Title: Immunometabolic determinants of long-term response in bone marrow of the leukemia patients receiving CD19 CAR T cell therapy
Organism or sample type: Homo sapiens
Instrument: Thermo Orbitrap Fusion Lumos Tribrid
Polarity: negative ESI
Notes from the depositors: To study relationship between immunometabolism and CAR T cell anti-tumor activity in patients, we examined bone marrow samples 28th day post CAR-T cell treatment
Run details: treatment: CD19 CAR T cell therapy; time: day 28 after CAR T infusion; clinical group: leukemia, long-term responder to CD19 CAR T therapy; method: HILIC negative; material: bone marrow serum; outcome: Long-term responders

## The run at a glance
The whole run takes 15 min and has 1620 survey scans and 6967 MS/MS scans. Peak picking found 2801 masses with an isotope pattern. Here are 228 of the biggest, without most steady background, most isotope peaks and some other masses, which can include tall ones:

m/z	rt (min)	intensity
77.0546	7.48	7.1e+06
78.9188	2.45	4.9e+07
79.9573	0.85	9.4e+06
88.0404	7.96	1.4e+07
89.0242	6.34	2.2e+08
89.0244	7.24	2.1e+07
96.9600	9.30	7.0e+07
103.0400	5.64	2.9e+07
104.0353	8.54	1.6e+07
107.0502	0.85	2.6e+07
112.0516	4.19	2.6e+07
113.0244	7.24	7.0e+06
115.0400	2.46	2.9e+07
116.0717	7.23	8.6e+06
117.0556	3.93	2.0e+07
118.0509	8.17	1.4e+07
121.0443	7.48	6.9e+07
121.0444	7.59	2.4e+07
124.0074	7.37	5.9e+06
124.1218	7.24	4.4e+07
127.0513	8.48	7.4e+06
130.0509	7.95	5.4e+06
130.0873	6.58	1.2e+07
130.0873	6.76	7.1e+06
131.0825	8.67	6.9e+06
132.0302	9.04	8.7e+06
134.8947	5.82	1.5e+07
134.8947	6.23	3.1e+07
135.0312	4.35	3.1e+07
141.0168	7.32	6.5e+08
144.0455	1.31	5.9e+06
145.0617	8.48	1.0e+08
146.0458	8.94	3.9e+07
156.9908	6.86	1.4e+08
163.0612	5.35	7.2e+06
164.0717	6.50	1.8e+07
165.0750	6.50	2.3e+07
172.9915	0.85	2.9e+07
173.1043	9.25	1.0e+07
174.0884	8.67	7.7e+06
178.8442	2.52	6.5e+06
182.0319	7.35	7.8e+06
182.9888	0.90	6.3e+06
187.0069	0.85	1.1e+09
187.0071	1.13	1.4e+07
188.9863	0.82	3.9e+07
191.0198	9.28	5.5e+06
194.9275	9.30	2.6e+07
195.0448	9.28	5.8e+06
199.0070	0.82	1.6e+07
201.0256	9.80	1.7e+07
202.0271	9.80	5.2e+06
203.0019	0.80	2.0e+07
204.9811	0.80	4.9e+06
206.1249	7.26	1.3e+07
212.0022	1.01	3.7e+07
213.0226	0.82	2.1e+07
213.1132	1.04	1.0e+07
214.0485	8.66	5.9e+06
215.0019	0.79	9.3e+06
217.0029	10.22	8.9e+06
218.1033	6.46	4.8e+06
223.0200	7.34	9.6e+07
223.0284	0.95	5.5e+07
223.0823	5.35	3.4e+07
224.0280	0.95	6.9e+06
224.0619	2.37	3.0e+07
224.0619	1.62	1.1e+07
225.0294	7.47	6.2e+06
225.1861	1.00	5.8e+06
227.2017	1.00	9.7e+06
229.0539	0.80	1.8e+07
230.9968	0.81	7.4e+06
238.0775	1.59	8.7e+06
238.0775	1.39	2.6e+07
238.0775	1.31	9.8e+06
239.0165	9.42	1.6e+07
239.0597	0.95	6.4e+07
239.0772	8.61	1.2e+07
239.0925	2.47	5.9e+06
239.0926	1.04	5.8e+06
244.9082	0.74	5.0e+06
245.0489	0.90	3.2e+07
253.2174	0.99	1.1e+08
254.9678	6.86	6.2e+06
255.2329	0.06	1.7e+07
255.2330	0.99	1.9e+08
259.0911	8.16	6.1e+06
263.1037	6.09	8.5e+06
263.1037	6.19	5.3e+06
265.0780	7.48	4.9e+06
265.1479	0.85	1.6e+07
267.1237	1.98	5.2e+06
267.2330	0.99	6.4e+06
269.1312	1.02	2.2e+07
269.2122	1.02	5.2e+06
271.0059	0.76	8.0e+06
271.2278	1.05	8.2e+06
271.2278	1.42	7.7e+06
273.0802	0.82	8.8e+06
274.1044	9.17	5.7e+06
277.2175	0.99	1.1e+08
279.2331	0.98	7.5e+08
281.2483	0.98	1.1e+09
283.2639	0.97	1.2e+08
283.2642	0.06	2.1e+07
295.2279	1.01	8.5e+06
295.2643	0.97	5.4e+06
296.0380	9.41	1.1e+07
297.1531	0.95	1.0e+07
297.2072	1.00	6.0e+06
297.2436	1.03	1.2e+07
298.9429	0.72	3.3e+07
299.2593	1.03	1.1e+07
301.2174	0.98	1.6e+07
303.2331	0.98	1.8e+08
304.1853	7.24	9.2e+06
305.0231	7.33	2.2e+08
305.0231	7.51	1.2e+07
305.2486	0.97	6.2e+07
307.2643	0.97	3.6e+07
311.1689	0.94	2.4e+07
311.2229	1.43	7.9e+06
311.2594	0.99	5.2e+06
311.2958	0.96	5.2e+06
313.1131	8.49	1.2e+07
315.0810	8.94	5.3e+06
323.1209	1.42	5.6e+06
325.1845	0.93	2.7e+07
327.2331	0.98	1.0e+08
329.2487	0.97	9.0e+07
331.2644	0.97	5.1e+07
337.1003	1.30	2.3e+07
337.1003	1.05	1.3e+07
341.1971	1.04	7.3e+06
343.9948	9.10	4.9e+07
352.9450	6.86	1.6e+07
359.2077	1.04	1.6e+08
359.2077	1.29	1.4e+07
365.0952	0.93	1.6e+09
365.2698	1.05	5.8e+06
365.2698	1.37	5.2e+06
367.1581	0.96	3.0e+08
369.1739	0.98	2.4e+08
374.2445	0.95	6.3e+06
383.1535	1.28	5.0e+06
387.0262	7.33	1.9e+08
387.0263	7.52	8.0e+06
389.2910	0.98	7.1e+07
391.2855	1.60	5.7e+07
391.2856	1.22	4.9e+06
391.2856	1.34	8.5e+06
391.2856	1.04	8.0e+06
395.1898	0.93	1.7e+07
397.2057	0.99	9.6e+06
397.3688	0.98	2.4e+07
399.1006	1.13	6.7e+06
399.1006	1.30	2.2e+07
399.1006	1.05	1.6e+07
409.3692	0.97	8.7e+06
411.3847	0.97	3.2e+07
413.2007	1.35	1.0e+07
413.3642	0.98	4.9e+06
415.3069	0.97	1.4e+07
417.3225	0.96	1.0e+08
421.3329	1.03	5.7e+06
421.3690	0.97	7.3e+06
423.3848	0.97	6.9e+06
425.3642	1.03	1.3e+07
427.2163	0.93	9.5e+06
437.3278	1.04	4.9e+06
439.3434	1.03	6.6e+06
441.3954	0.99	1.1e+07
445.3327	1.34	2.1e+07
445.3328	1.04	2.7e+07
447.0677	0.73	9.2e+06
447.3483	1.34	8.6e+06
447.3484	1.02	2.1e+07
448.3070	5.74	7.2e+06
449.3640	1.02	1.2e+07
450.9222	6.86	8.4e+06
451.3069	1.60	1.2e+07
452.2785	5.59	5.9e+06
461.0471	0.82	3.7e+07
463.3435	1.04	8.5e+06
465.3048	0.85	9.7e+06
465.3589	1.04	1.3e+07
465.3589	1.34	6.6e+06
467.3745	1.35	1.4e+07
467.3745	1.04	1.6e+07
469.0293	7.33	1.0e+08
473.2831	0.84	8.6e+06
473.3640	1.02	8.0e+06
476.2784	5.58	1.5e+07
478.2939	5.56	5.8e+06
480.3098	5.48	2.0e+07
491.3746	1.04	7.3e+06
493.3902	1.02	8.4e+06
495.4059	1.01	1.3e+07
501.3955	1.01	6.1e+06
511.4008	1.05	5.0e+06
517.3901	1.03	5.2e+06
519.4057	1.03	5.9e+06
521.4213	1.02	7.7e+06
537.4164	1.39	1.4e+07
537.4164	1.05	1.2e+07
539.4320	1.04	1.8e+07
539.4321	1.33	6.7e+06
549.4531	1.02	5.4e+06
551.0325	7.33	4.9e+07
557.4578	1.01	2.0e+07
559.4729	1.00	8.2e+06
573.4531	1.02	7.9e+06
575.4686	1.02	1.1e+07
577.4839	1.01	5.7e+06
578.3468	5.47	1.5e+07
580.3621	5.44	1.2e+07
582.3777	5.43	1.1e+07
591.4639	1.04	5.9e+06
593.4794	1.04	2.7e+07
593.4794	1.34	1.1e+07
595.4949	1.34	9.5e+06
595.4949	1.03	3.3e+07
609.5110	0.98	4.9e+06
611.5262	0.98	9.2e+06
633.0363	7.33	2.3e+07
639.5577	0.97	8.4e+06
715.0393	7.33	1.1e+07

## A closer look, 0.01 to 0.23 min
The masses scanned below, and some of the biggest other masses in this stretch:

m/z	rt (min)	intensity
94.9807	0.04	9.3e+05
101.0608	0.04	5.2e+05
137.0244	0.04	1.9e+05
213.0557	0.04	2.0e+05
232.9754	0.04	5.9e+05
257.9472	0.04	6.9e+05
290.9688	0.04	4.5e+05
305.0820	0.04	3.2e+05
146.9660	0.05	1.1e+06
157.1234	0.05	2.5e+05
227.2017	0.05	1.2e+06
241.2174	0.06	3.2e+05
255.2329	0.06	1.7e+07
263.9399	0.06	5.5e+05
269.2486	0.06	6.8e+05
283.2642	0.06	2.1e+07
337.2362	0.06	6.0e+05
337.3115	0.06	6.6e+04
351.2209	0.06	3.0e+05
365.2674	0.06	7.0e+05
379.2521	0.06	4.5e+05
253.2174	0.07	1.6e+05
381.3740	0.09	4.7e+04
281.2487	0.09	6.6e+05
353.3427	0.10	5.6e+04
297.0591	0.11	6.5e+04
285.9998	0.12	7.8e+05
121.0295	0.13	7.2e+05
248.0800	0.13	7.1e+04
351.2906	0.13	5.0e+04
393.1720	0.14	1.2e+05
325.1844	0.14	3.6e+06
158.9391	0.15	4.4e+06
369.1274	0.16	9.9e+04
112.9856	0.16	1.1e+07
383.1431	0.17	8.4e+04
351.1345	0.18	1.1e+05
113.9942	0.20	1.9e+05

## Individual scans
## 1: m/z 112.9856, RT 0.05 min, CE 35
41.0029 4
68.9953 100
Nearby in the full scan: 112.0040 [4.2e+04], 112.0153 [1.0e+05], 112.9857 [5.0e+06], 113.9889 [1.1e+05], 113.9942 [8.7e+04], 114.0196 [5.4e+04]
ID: [M-H]- of C2HF3O2; a weak lead is Trifluoroacetic acid, O=C(O)C(F)(F)F or something close to it.
Assigned peaks: 68.9953: CF3- (CO2 lost)
Chance of each structure for C2HF3O2 [M-H]-: 0.49 Trifluoroacetic acid, O=C(O)C(F)(F)F | 0.51 other

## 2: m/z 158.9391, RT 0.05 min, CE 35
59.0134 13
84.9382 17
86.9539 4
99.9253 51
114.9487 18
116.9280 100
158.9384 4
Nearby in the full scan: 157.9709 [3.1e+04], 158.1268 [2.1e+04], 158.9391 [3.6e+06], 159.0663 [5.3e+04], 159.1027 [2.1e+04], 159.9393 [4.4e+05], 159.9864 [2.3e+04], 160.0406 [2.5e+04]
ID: Reads as inorganic or metal-containing ion.

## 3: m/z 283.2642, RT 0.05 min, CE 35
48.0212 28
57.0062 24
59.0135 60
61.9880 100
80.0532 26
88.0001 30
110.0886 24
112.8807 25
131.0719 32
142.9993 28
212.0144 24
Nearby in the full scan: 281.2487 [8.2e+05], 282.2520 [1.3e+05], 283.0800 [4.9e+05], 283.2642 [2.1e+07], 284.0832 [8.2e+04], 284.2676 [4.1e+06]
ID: Tentative composition C18H35O2-. Much of the strong signal is not assigned to this ion.

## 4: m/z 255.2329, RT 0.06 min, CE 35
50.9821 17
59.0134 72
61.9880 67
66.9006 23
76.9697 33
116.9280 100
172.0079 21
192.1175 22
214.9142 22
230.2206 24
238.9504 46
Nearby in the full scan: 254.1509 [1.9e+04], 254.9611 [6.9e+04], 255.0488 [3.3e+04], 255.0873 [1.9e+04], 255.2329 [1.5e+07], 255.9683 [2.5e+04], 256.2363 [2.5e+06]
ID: Tentative composition C16H31O2-. Much of the strong signal is not assigned to this ion.

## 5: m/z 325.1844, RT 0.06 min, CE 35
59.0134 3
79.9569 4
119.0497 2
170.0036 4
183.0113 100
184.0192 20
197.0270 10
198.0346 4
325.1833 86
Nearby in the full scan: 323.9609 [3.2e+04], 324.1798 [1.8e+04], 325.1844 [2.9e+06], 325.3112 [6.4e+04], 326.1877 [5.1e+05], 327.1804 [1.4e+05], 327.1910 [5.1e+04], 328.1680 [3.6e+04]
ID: [M-H]- of C18H30O3S; a weak lead is 4-dodecan-6-ylbenzenesulfonic acid, CCCCCCC(CCCCC)c1ccc(S(=O)(=O)O)cc1 or something close to it.
Assigned peaks: 325.1833: C18H29O3S- (precursor) | 197.0270: C9H9O3S- | 184.0192: C8H8O3S-• | 183.0113: C8H7O3S-

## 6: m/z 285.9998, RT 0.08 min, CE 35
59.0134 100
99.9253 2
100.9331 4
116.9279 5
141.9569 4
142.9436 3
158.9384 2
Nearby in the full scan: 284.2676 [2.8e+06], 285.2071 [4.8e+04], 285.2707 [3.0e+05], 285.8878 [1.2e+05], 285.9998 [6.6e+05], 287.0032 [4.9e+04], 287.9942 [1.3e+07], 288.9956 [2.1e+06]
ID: Low-mass fragments fit 59.0134 C2H3O2-. Tentative formulas, best first: C5H10N3O7P2-, score 0.10. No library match.

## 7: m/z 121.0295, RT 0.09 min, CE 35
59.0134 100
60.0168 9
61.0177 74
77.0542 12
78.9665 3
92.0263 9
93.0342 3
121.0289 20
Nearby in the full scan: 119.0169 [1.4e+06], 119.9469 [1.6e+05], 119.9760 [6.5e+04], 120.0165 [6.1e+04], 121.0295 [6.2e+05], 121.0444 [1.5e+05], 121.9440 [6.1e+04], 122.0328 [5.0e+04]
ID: Likely formula C7H6O2 ([M-H]-, ion C7H5O2-).

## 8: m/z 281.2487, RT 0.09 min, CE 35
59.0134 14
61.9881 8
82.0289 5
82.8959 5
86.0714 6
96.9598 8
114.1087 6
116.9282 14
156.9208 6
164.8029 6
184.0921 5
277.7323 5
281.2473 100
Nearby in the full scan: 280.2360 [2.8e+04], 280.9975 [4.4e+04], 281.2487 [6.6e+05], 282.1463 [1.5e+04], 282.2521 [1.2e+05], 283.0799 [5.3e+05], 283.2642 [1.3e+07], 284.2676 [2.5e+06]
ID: Tentative composition C18H33O2-.

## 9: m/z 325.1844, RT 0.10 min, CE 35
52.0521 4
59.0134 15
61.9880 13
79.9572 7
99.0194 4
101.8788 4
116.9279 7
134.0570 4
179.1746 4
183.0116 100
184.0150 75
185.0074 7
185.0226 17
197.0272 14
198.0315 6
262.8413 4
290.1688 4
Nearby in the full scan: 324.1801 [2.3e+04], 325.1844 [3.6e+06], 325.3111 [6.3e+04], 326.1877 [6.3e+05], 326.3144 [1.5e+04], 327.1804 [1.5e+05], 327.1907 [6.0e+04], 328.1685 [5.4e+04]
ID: The ion is C18H29O3S-. This scan alone may not settle the call.
Assigned peaks: 197.0272: C9H9O3S- | 183.0116: C8H7O3S- | 59.0134: C2H3O2-

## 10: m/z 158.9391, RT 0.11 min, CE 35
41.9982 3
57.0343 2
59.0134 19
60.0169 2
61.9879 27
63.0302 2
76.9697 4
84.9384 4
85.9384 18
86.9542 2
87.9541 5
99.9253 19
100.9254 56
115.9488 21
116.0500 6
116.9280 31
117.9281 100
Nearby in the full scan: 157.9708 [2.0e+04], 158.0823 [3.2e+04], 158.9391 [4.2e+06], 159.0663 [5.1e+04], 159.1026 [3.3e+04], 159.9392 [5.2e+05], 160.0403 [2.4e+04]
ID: Reads as inorganic or metal-containing ion.

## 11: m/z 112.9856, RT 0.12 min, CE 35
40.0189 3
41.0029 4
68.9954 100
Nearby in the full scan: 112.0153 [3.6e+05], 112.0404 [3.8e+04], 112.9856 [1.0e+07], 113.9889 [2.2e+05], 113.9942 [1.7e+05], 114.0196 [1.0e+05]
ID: [M-H]- of C2HF3O2; a weak lead is Trifluoroacetic acid, O=C(O)C(F)(F)F or something close to it.
Assigned peaks: 68.9954: CF3- (CO2 lost)
Chance of each structure for C2HF3O2 [M-H]-: 0.49 Trifluoroacetic acid, O=C(O)C(F)(F)F | 0.51 other

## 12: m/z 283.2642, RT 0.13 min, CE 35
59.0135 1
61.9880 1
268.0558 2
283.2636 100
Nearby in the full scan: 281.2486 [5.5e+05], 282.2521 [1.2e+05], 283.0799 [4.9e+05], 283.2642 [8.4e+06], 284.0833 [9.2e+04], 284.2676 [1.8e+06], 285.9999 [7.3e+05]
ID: Tentative composition C18H35O2-.

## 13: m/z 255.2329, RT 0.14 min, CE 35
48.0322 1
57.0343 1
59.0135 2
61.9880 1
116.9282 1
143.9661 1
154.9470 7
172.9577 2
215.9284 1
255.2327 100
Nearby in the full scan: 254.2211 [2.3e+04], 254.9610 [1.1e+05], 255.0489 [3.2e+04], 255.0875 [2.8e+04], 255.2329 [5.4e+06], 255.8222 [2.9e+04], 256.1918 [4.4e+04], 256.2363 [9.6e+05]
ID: Likely formula C16H32O2 ([M-H]-, ion C16H31O2-).

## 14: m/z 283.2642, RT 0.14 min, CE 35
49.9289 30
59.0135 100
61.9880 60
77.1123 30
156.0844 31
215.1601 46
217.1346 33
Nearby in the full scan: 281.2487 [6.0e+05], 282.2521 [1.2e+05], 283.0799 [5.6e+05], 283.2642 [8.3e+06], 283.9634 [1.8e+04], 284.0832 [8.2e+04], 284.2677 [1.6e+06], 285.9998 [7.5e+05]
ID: The ion is C18H35O2-. Much of the strong signal is not assigned to this ion.

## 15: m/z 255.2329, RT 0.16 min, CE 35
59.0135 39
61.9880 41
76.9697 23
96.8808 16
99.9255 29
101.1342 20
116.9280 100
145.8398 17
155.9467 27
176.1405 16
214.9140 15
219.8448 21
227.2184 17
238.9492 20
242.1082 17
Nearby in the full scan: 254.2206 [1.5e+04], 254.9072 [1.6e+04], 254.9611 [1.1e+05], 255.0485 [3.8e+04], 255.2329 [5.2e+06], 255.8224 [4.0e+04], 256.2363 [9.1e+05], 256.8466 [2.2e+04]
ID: Tentative composition C16H31O2-. Much of the strong signal is not assigned to this ion.

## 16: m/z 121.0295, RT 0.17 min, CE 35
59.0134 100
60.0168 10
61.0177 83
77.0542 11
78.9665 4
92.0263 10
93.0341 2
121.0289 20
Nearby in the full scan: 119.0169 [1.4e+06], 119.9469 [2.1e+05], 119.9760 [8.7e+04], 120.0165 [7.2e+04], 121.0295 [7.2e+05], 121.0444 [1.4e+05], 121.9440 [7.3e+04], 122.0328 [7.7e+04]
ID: Likely formula C7H6O2 ([M-H]-, ion C7H5O2-).

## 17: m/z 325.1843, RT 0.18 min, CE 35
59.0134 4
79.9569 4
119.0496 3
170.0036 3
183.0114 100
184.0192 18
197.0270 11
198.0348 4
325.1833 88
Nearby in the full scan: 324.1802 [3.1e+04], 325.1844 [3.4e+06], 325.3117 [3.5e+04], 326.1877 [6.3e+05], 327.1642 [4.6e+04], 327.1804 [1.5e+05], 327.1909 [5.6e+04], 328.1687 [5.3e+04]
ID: [M-H]- of C18H30O3S; a weak lead is 4-dodecan-6-ylbenzenesulfonic acid, CCCCCCC(CCCCC)c1ccc(S(=O)(=O)O)cc1 or something close to it. Class: Benzene and substituted derivatives.
Assigned peaks: 325.1833: C18H29O3S- (precursor) | 197.0270: C9H9O3S- | 184.0192: C8H8O3S-• | 183.0114: C8H7O3S-

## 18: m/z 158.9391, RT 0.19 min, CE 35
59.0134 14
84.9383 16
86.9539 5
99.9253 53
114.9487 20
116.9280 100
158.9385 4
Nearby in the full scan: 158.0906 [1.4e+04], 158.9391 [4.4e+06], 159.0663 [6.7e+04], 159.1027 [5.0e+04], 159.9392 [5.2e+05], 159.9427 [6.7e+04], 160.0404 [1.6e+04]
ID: Reads as inorganic or metal-containing ion.

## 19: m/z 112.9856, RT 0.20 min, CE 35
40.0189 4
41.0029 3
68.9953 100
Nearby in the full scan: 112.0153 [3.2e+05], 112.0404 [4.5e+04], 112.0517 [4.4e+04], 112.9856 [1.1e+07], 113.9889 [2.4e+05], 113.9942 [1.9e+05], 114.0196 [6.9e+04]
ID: [M-H]- of C2HF3O2; a weak lead is Trifluoroacetic acid, O=C(O)C(F)(F)F or something close to it.
Assigned peaks: 68.9953: CF3- (CO2 lost)
Chance of each structure for C2HF3O2 [M-H]-: 0.49 Trifluoroacetic acid, O=C(O)C(F)(F)F | 0.51 other

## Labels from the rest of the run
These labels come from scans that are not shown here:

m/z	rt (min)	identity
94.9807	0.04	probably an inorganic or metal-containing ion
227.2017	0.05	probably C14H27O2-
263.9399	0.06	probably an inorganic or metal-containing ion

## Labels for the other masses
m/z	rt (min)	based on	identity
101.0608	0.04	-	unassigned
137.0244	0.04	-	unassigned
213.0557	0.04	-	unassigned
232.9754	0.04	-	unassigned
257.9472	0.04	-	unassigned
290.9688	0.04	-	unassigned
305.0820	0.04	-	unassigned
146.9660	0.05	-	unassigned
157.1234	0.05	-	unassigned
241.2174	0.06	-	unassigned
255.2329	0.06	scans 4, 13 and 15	probably C16H32O2 [M-H]-
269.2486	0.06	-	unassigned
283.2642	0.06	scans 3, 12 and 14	tentatively C18H35O2- (the spectrum may be mixed)
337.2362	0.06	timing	probably [M-H+CH3COONa]- of the molecule that gives 255.2329 (C16H32O2)
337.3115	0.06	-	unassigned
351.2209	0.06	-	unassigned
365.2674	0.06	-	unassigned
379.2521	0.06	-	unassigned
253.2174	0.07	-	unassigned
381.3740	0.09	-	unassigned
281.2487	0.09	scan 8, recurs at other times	tentatively C18H33O2- (perhaps background, or a peak's tail)
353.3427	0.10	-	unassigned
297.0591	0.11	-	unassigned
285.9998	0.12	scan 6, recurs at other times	unassigned (perhaps background, or a peak's tail)
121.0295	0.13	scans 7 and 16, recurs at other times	probably C7H6O2 [M-H]- (perhaps background, or a peak's tail)
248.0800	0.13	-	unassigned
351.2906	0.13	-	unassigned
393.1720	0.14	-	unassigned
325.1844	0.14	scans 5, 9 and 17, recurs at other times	tentatively 4-dodecan-6-ylbenzenesulfonic acid or an isomer, C18H30O3S [M-H]-, usually a lab contaminant (perhaps background, or a peak's tail)
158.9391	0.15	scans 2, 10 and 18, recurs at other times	probably an inorganic or metal-containing ion (perhaps background, or a peak's tail)
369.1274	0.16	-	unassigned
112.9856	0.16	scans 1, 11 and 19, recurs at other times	tentatively Trifluoroacetic acid or an isomer, C2HF3O2 [M-H]-, usually a lab contaminant (perhaps background, or a peak's tail)
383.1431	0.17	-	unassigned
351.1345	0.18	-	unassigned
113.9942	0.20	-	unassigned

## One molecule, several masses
- At 0.06 min, 2 masses probably come from one molecule, C16H32O2: 255.2329 [M-H]- and 337.2362 [M-H+CH3COONa]-.